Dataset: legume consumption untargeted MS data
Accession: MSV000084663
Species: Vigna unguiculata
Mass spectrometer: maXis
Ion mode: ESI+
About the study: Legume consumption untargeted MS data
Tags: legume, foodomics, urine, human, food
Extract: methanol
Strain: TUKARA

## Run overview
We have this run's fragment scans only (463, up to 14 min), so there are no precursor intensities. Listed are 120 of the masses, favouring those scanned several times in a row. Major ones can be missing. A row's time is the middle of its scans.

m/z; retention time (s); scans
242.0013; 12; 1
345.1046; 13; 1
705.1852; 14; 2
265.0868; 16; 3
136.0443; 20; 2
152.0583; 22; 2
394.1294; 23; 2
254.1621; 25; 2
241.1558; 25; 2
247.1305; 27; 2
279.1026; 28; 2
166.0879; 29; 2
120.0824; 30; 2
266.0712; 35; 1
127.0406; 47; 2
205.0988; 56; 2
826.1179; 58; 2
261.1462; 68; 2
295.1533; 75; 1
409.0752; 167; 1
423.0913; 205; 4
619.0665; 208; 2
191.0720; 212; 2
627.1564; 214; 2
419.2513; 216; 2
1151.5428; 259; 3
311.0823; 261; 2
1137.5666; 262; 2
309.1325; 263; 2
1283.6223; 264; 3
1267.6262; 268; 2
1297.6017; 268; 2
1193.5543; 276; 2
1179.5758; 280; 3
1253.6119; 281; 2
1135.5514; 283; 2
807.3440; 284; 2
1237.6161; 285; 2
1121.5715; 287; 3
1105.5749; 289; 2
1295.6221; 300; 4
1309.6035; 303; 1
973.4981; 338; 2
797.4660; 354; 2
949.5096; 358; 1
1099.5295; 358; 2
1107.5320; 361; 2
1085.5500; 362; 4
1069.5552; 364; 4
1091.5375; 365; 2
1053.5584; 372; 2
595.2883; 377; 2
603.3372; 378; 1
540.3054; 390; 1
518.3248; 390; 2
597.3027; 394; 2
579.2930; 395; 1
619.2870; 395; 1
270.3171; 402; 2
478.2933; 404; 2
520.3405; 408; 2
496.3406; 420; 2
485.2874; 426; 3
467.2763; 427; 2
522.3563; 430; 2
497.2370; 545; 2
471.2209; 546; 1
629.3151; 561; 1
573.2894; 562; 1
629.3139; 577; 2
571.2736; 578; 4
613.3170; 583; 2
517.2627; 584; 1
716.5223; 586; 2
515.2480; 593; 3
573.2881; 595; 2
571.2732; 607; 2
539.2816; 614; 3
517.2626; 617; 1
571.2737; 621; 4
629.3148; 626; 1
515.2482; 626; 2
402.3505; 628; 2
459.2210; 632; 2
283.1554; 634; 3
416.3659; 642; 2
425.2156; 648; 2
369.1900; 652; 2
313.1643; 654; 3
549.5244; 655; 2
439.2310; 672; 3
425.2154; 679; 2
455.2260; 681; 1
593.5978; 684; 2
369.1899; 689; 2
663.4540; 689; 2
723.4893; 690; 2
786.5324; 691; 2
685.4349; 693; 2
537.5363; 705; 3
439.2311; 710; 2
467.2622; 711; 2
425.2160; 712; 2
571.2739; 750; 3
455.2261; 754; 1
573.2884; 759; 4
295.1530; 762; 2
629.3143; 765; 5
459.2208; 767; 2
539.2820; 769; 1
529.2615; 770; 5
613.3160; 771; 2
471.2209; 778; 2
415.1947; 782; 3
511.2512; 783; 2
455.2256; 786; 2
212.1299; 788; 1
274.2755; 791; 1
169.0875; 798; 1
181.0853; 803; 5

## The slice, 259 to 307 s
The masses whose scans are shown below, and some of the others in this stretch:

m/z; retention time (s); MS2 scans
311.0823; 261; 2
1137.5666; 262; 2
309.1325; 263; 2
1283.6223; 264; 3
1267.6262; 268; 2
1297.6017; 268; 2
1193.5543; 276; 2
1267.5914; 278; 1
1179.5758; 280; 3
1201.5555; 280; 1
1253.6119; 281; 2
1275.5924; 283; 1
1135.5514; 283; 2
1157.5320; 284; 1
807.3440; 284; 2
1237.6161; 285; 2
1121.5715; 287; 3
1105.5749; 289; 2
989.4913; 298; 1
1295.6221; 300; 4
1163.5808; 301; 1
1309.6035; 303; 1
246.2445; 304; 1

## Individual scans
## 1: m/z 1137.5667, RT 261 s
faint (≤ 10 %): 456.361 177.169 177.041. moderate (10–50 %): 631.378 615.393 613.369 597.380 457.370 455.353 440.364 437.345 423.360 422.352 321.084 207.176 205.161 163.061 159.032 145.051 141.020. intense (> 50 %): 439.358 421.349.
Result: Likely formula C54H88O25 ([M+H]+, ion C54H89O25+). Class: Prenol lipids.
Assigned peaks:
631.378 C32H55O12+
457.370 C30H49O3+
455.353 C30H47O3+
439.358 C30H47O2+
437.345 C30H45O2+
421.349 C30H45O+
321.084 C12H17O10+
207.176 C14H23O+
205.161 C14H21O+
177.041 C6H9O6+
163.061 C6H11O5+
159.032 C6H7O5+
145.051 C6H9O4+
141.020 C6H5O4+

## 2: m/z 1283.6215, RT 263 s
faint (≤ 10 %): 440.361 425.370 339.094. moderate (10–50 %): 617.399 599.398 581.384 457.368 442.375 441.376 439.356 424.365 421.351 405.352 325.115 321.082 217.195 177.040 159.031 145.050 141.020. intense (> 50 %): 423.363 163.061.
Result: The ion is C60H99O29+. Class: Prenol lipids.
Assigned peaks:
457.368 C30H49O3+
441.376 C30H49O2+
423.363 C30H47O+
421.351 C30H45O+
405.352 C30H45+
339.094 C12H19O11+
325.115 C12H21O10+
217.195 C16H25+
177.040 C6H9O6+
163.061 C6H11O5+
159.031 C6H7O5+
145.050 C6H9O4+
141.020 C6H5O4+

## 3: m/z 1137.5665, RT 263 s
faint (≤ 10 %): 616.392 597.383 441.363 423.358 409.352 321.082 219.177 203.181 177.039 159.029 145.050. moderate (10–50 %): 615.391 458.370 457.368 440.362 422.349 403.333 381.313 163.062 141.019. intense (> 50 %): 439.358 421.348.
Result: Likely formula C54H88O25 ([M+H]+, ion C54H89O25+). Class: Prenol lipids.
Assigned peaks:
457.368 C30H49O3+
439.358 C30H47O2+
421.348 C30H45O+
409.352 C29H45O+
219.177 C15H23O+
203.181 C15H23+
163.062 C6H11O5+
159.029 C6H7O5+
145.050 C6H9O4+
141.019 C6H5O4+

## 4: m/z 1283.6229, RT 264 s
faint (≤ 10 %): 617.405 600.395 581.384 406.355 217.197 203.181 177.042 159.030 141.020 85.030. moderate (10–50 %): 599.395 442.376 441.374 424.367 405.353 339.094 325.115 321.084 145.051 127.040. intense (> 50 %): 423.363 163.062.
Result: The ion is C60H99O29+. Class: Prenol lipids.
Assigned peaks:
441.374 C30H49O2+
423.363 C30H47O+
405.353 C30H45+
339.094 C12H19O11+
325.115 C12H21O10+
321.084 C12H17O10+
217.197 C16H25+
203.181 C15H23+
177.042 C6H9O6+
163.062 C6H11O5+
159.030 C6H7O5+
145.051 C6H9O4+
141.020 C6H5O4+
127.040 C6H7O3+
85.030 C4H5O2+

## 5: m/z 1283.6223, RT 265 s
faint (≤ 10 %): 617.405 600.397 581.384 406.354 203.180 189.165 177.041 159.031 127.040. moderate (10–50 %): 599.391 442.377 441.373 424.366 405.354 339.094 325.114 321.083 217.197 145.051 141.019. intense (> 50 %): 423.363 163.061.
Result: The ion is C60H99O29+. Class: Prenol lipids.
Assigned peaks:
441.373 C30H49O2+
423.363 C30H47O+
405.354 C30H45+
339.094 C12H19O11+
217.197 C16H25+
203.180 C15H23+
189.165 C14H21+
177.041 C6H9O6+
163.061 C6H11O5+
159.031 C6H7O5+
145.051 C6H9O4+
141.019 C6H5O4+
127.040 C6H7O3+

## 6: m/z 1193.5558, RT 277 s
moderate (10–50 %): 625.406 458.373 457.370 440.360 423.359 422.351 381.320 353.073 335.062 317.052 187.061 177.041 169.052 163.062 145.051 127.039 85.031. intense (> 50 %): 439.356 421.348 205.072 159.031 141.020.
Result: Likely formula C56H88O27 ([M+H]+, ion C56H89O27+).
Assigned peaks:
457.370 C30H49O3+
421.348 C30H45O+
381.320 C27H41O+
317.052 C12H13O10+
205.072 C8H13O6+
187.061 C8H11O5+
177.041 C6H9O6+
169.052 C8H9O4+
163.062 C6H11O5+
159.031 C6H7O5+
145.051 C6H9O4+
141.020 C6H5O4+
127.039 C6H7O3+
85.031 C4H5O2+

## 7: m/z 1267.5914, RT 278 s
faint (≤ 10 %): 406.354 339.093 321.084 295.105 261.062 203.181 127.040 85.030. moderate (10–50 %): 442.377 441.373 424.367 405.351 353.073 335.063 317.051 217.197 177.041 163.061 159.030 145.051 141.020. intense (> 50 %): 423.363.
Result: The ion is C59H95O29+. Class: Prenol lipids.
Assigned peaks:
441.373 C30H49O2+
423.363 C30H47O+
405.351 C30H45+
335.063 C12H15O11+
321.084 C12H17O10+
295.105 C11H19O9+
261.062 C10H13O8+
217.197 C16H25+
203.181 C15H23+
177.041 C6H9O6+
163.061 C6H11O5+
159.030 C6H7O5+
145.051 C6H9O4+
141.020 C6H5O4+
127.040 C6H7O3+
85.030 C4H5O2+

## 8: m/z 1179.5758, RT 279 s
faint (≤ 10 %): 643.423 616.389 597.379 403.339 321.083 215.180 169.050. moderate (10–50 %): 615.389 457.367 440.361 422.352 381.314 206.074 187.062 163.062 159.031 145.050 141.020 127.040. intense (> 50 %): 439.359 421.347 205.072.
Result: Likely formula C56H90O26 ([M+H]+, ion C56H91O26+).
Assigned peaks:
439.359 C30H47O2+
421.347 C30H45O+
403.339 C30H43+
215.180 C16H23+
205.072 C8H13O6+
187.062 C8H11O5+
169.050 C8H9O4+
163.062 C6H11O5+
159.031 C6H7O5+
145.050 C6H9O4+
141.020 C6H5O4+
127.040 C6H7O3+

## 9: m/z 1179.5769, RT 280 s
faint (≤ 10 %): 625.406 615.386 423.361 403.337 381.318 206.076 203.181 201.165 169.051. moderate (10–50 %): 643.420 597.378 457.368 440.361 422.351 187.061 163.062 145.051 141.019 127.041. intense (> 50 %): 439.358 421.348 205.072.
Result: Likely formula C56H90O26 ([M+H]+, ion C56H91O26+).
Assigned peaks:
457.368 C30H49O3+
439.358 C30H47O2+
421.348 C30H45O+
403.337 C30H43+
381.318 C27H41O+
205.072 C8H13O6+
203.181 C15H23+
201.165 C15H21+
187.061 C8H11O5+
169.051 C8H9O4+
163.062 C6H11O5+
145.051 C6H9O4+
141.019 C6H5O4+
127.041 C6H7O3+

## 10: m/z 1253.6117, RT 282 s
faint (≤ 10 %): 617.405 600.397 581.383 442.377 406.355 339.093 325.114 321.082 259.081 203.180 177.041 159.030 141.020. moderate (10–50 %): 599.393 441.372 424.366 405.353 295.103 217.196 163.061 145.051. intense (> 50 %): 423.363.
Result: [M+H]+ of C59H96O28; a weak lead is CC1(C)CC(OC2OCC(O)C(O)C2OC2OC(CO)C(O)C(O)C2O)C2(C)CCC3(C)C(=CCC4C5(C)CCC(OC6OC(C(=O)O)C(O)C(O)C6OC6OC(CO)C(O)C(O)C6OC6OC(CO)C(O)C(O)C6O)C(C)(CO)C5CCC43C)C2C1 or something close to it.
Assigned peaks:
441.372 C30H49O2+
423.363 C30H47O+
405.353 C30H45+
295.103 C11H19O9+
259.081 C18H11O2+
217.196 C16H25+
203.180 C15H23+
177.041 C6H9O6+
163.061 C6H11O5+
159.030 C6H7O5+
145.051 C6H9O4+
141.020 C6H5O4+

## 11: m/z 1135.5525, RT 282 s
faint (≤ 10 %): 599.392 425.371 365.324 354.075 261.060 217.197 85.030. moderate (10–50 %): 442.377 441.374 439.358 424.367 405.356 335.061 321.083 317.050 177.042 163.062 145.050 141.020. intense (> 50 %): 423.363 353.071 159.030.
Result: Likely formula C54H86O25 ([M+H]+, ion C54H87O25+). Class: Prenol lipids.
Assigned peaks:
441.374 C30H49O2+
439.358 C30H47O2+
423.363 C30H47O+
405.356 C30H45+
365.324 C27H41+
261.060 C17H9O3+
217.197 C16H25+
177.042 C6H9O6+
163.062 C6H11O5+
159.030 C6H7O5+
145.050 C6H9O4+
141.020 C6H5O4+
85.030 C4H5O2+

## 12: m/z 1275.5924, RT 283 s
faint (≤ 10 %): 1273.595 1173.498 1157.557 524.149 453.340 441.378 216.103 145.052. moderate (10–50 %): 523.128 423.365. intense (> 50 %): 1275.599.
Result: Appears at about the same time as scan 10, and together they fit one molecule, C59H96O28, as [M+H]+ there and [M+Na]+ here. So this ion is probably C59H96NaO28+.
Assigned peaks:
1173.498 C53H82NaO27+ (C6H14O lost)
145.052 C6H9O4+

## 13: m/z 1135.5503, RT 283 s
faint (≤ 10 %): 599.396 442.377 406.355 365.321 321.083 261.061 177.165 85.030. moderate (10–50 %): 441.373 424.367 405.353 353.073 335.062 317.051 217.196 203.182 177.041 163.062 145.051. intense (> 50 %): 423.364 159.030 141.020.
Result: Likely formula C54H86O25 ([M+H]+, ion C54H87O25+). Class: Prenol lipids.
Assigned peaks:
441.373 C30H49O2+
423.364 C30H47O+
405.353 C30H45+
365.321 C27H41+
321.083 C12H17O10+
261.061 C10H13O8+
217.196 C16H25+
203.182 C15H23+
177.165 C13H21+
177.041 C6H9O6+
163.062 C6H11O5+
159.030 C6H7O5+
145.051 C6H9O4+
141.020 C6H5O4+
85.030 C4H5O2+

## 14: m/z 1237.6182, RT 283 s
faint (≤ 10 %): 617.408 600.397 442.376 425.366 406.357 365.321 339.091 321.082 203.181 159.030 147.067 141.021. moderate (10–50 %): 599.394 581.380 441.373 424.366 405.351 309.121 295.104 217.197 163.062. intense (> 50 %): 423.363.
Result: Likely formula C59H96O27 ([M+H]+, ion C59H97O27+).
Ranked candidates for C59H96O27 [M+H]+:
CC1OC(OC2C(OC3C(C(=O)O)OC(OC4CCC5(C)C(CCC6(C)C5CCC57OCC8(CCC(C)(C)CC85)C(O)CC67C)C4(C)C)C(OC4OC(CO)C(OC5OC(CO)C(O)C5O)C(O)C4O)C3O)OC(CO)C(O)C2O)C(O)C(O)C1O: 7%
CC1OC(OC2C(OC3C(O)C(C(=O)O)OC(OC4CCC5(C)C(CCC6(C)C5CCC57OCC8(CCC(C)(C)CC85)C(O)CC67C)C4(C)C)C3OC3OC(CO)C(OC4OCC(O)C(O)C4O)C(O)C3O)OC(CO)C(O)C2O)C(O)C(O)C1O: 6%
CC1OC(OC2C(OC3C(OC4CCC5(C)C(CCC6(C)C5CC=C5C7CC(C)(C)CC(OC8OCC(O)C(O)C8OC8OC(CO)C(O)C(O)C8O)C7(C)CCC56C)C4(C)CO)OC(C(=O)O)C(O)C3O)OC(CO)C(O)C2O)C(O)C(O)C1O: 4%
not listed: 83%
Assigned peaks:
441.373 C30H49O2+
423.363 C30H47O+
405.351 C30H45+
365.321 C27H41+
339.091 C19H15O6+
309.121 C12H21O9+
295.104 C11H19O9+
217.197 C16H25+
203.181 C15H23+
163.062 C6H11O5+
159.030 C6H7O5+
147.067 C6H11O4+
141.021 C6H5O4+

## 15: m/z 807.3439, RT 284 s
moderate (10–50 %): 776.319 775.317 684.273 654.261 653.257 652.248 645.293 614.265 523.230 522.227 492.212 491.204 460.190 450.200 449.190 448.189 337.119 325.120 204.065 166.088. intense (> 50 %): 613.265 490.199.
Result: [M+H]+ of C41H50N4O13; a weak lead is C=CC1=C(C)C(Cc2[nH]c(C3c4[nH]c(Cc5[nH]c(C=O)c(C)c5CCOC5OC(CO)C(O)C(O)C5O)c(C)c4C(=O)C3C(=O)OC)c(CCC(=O)O)c2C)NC1=O or something close to it. Class: Tetrapyrroles and derivatives.
Assigned peaks:
684.273 C35H42NO13+ (C6H9N3 lost)
654.261 C34H40NO12+ (C7H11N3O lost)
653.257 C32H37N4O11+ (C9H14O2 lost)
652.248 C34H38NO12+ (C7H13N3O lost)
166.088 C9H12NO2+

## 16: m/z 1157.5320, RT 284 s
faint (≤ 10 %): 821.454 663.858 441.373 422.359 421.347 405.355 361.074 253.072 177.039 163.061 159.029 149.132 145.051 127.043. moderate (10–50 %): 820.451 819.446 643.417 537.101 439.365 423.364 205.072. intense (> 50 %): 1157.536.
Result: Elutes with scan 11, and the two masses fit one molecule, C54H86O25, as [M+H]+ there and [M+Na]+ here. So this ion is probably C54H86NaO25+.
Assigned peaks:
1157.536 C54H86NaO25+ precursor
163.061 C6H11O5+
145.051 C6H9O4+

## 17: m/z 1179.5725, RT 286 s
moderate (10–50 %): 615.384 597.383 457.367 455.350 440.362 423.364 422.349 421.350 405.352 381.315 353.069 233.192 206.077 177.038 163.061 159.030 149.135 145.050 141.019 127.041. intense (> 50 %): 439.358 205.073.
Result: Likely formula C56H90O26 ([M+H]+, ion C56H91O26+).
Assigned peaks:
439.358 C30H47O2+
423.364 C30H47O+
421.350 C30H45O+
405.352 C30H45+
381.315 C27H41O+
353.069 C19H13O7+
233.192 C16H25O+
205.073 C8H13O6+
163.061 C6H11O5+
159.030 C6H7O5+
149.135 C11H17+
145.050 C6H9O4+
141.019 C6H5O4+
127.041 C6H7O3+

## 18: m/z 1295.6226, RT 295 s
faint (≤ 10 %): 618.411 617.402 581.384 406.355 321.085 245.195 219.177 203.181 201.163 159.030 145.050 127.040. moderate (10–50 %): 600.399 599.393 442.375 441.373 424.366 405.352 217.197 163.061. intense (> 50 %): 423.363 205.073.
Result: The ion is C61H99O29+.
Assigned peaks:
441.373 C30H49O2+
423.363 C30H47O+
405.352 C30H45+
321.085 C12H17O10+
245.195 C17H25O+
219.177 C15H23O+
217.197 C16H25+
205.073 C8H13O6+
203.181 C15H23+
163.061 C6H11O5+
159.030 C6H7O5+
145.050 C6H9O4+
127.040 C6H7O3+

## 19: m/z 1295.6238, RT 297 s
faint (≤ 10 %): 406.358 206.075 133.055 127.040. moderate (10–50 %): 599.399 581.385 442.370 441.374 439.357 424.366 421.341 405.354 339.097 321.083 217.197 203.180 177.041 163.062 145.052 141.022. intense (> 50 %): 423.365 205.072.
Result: The ion is C61H99O29+.
Assigned peaks:
441.374 C30H49O2+
439.357 C30H47O2+
423.365 C30H47O+
405.354 C30H45+
339.097 C12H19O11+
217.197 C16H25+
205.072 C8H13O6+
203.180 C15H23+
177.041 C6H9O6+
163.062 C6H11O5+
145.052 C6H9O4+
127.040 C6H7O3+

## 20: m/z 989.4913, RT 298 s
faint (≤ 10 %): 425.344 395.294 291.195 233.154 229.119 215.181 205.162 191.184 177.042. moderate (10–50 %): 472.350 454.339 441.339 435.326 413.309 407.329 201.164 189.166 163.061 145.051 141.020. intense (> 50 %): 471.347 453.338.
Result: [M+H]+ of C48H76O21; a weak lead is CC1(C)CCC2(C(=O)OC3OC(CO)C(O)C(O)C3O)CCC3(C)C(=CCC4C5(C)CC(O)C(OC6OC(C(=O)O)C(O)C(O)C6OC6OC(CO)C(O)C(O)C6O)C(C)(CO)C5CCC43C)C2C1 or something close to it.
Assigned peaks:
471.347 C30H47O4+
453.338 C30H45O3+
441.339 C29H45O3+
435.326 C30H43O2+
425.344 C29H45O2+
413.309 C27H41O3+
395.294 C27H39O2+
233.154 C15H21O2+
215.181 C16H23+
205.162 C14H21O+
201.164 C15H21+
189.166 C14H21+
177.042 C6H9O6+
163.061 C6H11O5+
145.051 C6H9O4+
141.020 C6H5O4+

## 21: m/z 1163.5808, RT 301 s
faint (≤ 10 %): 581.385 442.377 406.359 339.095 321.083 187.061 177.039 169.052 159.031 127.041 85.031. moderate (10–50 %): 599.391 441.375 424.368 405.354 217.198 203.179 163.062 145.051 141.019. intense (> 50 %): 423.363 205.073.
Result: The ion is C56H91O25+.
Assigned peaks:
441.375 C30H49O2+
423.363 C30H47O+
405.354 C30H45+
339.095 C12H19O11+
217.198 C16H25+
205.073 C8H13O6+
203.179 C15H23+
187.061 C8H11O5+
169.052 C8H9O4+
163.062 C6H11O5+
159.031 C6H7O5+
145.051 C6H9O4+
141.019 C6H5O4+
127.041 C6H7O3+
85.031 C4H5O2+

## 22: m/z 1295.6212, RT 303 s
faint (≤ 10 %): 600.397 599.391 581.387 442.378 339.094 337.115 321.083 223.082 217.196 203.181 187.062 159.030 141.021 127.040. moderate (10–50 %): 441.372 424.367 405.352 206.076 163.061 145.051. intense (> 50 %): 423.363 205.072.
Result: The ion is C61H99O29+.
Assigned peaks:
441.372 C30H49O2+
423.363 C30H47O+
405.352 C30H45+
321.083 C12H17O10+
223.082 C8H15O7+
217.196 C16H25+
205.072 C8H13O6+
203.181 C15H23+
187.062 C8H11O5+
163.061 C6H11O5+
159.030 C6H7O5+
145.051 C6H9O4+
141.021 C6H5O4+
127.040 C6H7O3+

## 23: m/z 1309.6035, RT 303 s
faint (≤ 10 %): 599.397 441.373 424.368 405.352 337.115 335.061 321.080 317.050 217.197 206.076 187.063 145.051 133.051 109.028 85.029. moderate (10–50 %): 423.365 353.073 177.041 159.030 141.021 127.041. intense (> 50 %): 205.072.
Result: Ion formula probably C61H97O30+.
Assigned peaks:
441.373 C30H49O2+
423.365 C30H47O+
405.352 C30H45+
337.115 C13H21O10+
217.197 C16H25+
205.072 C8H13O6+
187.063 C8H11O5+
177.041 C6H9O6+
159.030 C6H7O5+
145.051 C6H9O4+
141.021 C6H5O4+
127.041 C6H7O3+

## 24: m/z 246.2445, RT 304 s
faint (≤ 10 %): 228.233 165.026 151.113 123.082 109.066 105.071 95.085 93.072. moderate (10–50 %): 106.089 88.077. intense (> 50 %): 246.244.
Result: The ion is C14H32NO2+. Class: Fatty Acyls.
Assigned peaks:
246.244 C14H32NO2+ precursor
228.233 C14H30NO+ (H2O lost)
95.085 C7H11+
93.072 C7H9+

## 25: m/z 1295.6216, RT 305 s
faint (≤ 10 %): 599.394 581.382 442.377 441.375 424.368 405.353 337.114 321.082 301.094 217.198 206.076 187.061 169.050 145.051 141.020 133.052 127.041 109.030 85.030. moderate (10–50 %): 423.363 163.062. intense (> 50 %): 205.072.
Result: The ion is C61H99O29+.
Assigned peaks:
441.375 C30H49O2+
423.363 C30H47O+
405.353 C30H45+
205.072 C8H13O6+
187.061 C8H11O5+
163.062 C6H11O5+
145.051 C6H9O4+
127.041 C6H7O3+

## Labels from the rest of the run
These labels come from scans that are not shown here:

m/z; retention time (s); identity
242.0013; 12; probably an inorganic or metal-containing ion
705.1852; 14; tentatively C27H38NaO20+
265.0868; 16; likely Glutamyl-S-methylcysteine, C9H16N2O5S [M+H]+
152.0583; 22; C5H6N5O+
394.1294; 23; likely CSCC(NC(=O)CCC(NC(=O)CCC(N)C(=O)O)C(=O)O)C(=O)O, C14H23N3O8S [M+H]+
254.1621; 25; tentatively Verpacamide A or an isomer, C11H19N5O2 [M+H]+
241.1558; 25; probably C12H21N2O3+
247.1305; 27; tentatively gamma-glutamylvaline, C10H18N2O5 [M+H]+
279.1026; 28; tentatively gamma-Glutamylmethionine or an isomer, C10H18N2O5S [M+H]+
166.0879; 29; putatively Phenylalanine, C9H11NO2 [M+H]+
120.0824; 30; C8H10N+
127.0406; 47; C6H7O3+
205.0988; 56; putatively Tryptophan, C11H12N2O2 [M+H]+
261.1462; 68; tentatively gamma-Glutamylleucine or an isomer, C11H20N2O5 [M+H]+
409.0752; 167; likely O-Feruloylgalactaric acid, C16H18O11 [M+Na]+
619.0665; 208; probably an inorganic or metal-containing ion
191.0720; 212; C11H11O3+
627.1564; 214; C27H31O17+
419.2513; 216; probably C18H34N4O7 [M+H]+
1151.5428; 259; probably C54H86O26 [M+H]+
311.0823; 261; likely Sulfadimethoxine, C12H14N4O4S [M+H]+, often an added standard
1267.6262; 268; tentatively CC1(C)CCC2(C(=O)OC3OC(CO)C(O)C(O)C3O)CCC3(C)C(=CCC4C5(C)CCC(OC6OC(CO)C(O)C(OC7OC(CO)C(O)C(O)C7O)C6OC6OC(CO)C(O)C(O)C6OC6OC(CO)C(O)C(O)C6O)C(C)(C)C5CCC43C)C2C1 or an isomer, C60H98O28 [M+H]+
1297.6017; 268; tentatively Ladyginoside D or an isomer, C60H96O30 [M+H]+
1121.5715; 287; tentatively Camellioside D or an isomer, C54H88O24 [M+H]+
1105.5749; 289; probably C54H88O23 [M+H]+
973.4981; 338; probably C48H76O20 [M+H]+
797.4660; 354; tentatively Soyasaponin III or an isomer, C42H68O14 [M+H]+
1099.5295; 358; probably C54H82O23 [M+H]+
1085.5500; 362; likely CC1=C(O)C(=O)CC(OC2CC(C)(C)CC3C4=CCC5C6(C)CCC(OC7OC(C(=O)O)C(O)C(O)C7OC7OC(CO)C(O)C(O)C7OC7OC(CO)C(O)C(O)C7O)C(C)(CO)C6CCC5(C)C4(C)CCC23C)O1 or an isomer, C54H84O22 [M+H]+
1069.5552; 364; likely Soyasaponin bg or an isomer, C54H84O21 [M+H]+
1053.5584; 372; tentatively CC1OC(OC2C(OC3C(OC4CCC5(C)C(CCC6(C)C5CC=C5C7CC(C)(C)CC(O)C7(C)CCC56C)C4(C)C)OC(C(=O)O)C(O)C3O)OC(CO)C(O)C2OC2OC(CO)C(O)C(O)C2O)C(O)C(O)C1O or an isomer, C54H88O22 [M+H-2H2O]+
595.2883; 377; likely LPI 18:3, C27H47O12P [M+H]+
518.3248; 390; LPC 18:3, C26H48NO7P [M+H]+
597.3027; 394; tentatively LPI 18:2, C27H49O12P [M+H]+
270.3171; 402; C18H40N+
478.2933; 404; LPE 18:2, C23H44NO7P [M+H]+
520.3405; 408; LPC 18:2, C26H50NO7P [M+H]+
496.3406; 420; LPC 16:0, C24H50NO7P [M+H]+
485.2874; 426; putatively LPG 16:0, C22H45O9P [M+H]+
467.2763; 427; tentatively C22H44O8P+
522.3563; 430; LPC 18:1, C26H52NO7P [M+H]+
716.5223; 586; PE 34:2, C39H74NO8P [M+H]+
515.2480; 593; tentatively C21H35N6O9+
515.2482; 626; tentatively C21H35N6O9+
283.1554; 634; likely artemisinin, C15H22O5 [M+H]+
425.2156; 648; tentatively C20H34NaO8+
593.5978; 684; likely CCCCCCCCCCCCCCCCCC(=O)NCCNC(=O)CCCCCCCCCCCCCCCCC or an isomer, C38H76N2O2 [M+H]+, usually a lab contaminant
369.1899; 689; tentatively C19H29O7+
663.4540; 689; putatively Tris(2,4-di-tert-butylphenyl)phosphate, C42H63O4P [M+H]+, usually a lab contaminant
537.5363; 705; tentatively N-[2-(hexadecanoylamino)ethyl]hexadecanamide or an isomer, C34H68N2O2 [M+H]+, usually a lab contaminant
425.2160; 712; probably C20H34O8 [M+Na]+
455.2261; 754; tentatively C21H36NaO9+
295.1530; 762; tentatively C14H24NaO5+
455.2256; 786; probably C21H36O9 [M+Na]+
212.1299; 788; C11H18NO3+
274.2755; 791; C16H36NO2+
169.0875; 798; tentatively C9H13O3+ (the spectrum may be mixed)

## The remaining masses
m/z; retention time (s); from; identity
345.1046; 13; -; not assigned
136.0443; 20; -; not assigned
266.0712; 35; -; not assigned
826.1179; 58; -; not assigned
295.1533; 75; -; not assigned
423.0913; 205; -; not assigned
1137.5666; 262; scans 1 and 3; probably C54H88O25 [M+H]+
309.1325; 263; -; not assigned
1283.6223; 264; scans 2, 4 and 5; C60H99O29+
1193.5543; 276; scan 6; probably C56H88O27 [M+H]+
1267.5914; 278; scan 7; C59H95O29+
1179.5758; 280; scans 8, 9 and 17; probably C56H90O26 [M+H]+
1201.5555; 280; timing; probably [M+Na]+ of the molecule that gives 1179.5758 (C56H90O26)
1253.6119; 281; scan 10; tentatively CC1(C)CC(OC2OCC(O)C(O)C2OC2OC(CO)C(O)C(O)C2O)C2(C)CCC3(C)C(=CCC4C5(C)CCC(OC6OC(C(=O)O)C(O)C(O)C6OC6OC(CO)C(O)C(O)C6OC6OC(CO)C(O)C(O)C6O)C(C)(CO)C5CCC43C)C2C1 or an isomer, C59H96O28 [M+H]+
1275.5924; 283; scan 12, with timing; probably [M+Na]+ of the molecule that gives 1253.6119 (C59H96O28)
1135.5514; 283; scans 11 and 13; probably C54H86O25 [M+H]+
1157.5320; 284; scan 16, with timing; probably [M+Na]+ of the molecule that gives 1135.5514 (C54H86O25)
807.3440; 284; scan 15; tentatively C=CC1=C(C)C(Cc2[nH]c(C3c4[nH]c(Cc5[nH]c(C=O)c(C)c5CCOC5OC(CO)C(O)C(O)C5O)c(C)c4C(=O)C3C(=O)OC)c(CCC(=O)O)c2C)NC1=O or an isomer, C41H50N4O13 [M+H]+
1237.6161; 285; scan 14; probably C59H96O27 [M+H]+
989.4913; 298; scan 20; tentatively CC1(C)CCC2(C(=O)OC3OC(CO)C(O)C(O)C3O)CCC3(C)C(=CCC4C5(C)CC(O)C(OC6OC(C(=O)O)C(O)C(O)C6OC6OC(CO)C(O)C(O)C6O)C(C)(CO)C5CCC43C)C2C1 or an isomer, C48H76O21 [M+H]+
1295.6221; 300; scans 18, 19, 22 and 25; C61H99O29+
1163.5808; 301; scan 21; C56H91O25+
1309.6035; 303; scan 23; tentatively C61H97O30+
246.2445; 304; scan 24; C14H32NO2+
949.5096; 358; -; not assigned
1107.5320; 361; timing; probably [M+Na]+ of the molecule that gives 1085.5500 (C54H84O22)
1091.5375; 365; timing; probably [M+Na]+ of the molecule that gives 1069.5552 (likely Soyasaponin bg or an isomer)
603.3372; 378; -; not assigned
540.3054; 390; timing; probably [M+Na]+ of the molecule that gives 518.3248 (LPC 18:3)
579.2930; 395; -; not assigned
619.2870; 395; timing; probably [M+Na]+ of the molecule that gives 597.3027 (tentatively LPI 18:2)
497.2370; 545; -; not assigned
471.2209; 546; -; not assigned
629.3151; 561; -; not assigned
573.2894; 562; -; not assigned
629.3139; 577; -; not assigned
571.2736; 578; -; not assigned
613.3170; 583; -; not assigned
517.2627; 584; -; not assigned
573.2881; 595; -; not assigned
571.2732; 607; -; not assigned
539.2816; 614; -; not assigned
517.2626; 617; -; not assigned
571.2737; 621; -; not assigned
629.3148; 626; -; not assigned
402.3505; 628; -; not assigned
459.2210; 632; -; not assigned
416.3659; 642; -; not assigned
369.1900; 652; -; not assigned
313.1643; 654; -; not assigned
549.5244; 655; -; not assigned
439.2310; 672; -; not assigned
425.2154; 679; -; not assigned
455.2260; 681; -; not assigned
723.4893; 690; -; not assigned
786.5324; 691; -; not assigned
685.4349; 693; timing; probably [M+Na]+ of the molecule that gives 663.4540 (putatively Tris(2,4-di-tert-butylphenyl)phosphate), usually a lab contaminant
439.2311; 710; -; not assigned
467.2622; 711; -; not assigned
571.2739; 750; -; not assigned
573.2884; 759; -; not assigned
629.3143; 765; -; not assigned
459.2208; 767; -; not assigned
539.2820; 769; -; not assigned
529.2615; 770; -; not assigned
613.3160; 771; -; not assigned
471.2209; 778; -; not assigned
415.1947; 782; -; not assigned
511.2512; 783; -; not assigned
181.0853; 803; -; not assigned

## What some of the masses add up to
- At 280 s, 2 masses probably come from one molecule, C56H90O26: 1179.5758 [M+H]+ and 1201.5555 [M+Na]+.
- At 281 s, 2 masses probably come from one molecule, tentatively CC1(C)CC(OC2OCC(O)C(O)C2OC2OC(CO)C(O)C(O)C2O)C2(C)CCC3(C)C(=CCC4C5(C)CCC(OC6OC(C(=O)O)C(O)C(O)C6OC6OC(CO)C(O)C(O)C6OC6OC(CO)C(O)C(O)C6O)C(C)(CO)C5CCC43C)C2C1 or an isomer (C59H96O28): 1253.6119 [M+H]+ and 1275.5924 [M+Na]+.
- At 283 s, 2 masses probably come from one molecule, C54H86O25: 1135.5514 [M+H]+ and 1157.5320 [M+Na]+.
- At 362 s, 2 masses probably come from one molecule, likely CC1=C(O)C(=O)CC(OC2CC(C)(C)CC3C4=CCC5C6(C)CCC(OC7OC(C(=O)O)C(O)C(O)C7OC7OC(CO)C(O)C(O)C7OC7OC(CO)C(O)C(O)C7O)C(C)(CO)C6CCC5(C)C4(C)CCC23C)O1 or an isomer (C54H84O22): 1085.5500 [M+H]+ and 1107.5320 [M+Na]+.
- At 364 s, 2 masses probably come from one molecule, likely Soyasaponin bg or an isomer (C54H84O21): 1069.5552 [M+H]+ and 1091.5375 [M+Na]+.
- At 390 s, 2 masses probably come from one molecule, LPC 18:3 (C26H48NO7P): 518.3248 [M+H]+ and 540.3054 [M+Na]+.
- At 394 s, 2 masses probably come from one molecule, tentatively LPI 18:2 (C27H49O12P): 597.3027 [M+H]+ and 619.2870 [M+Na]+.
- At 689 s, 2 masses probably come from one molecule, putatively Tris(2,4-di-tert-butylphenyl)phosphate (C42H63O4P), usually a lab contaminant: 663.4540 [M+H]+ and 685.4349 [M+Na]+.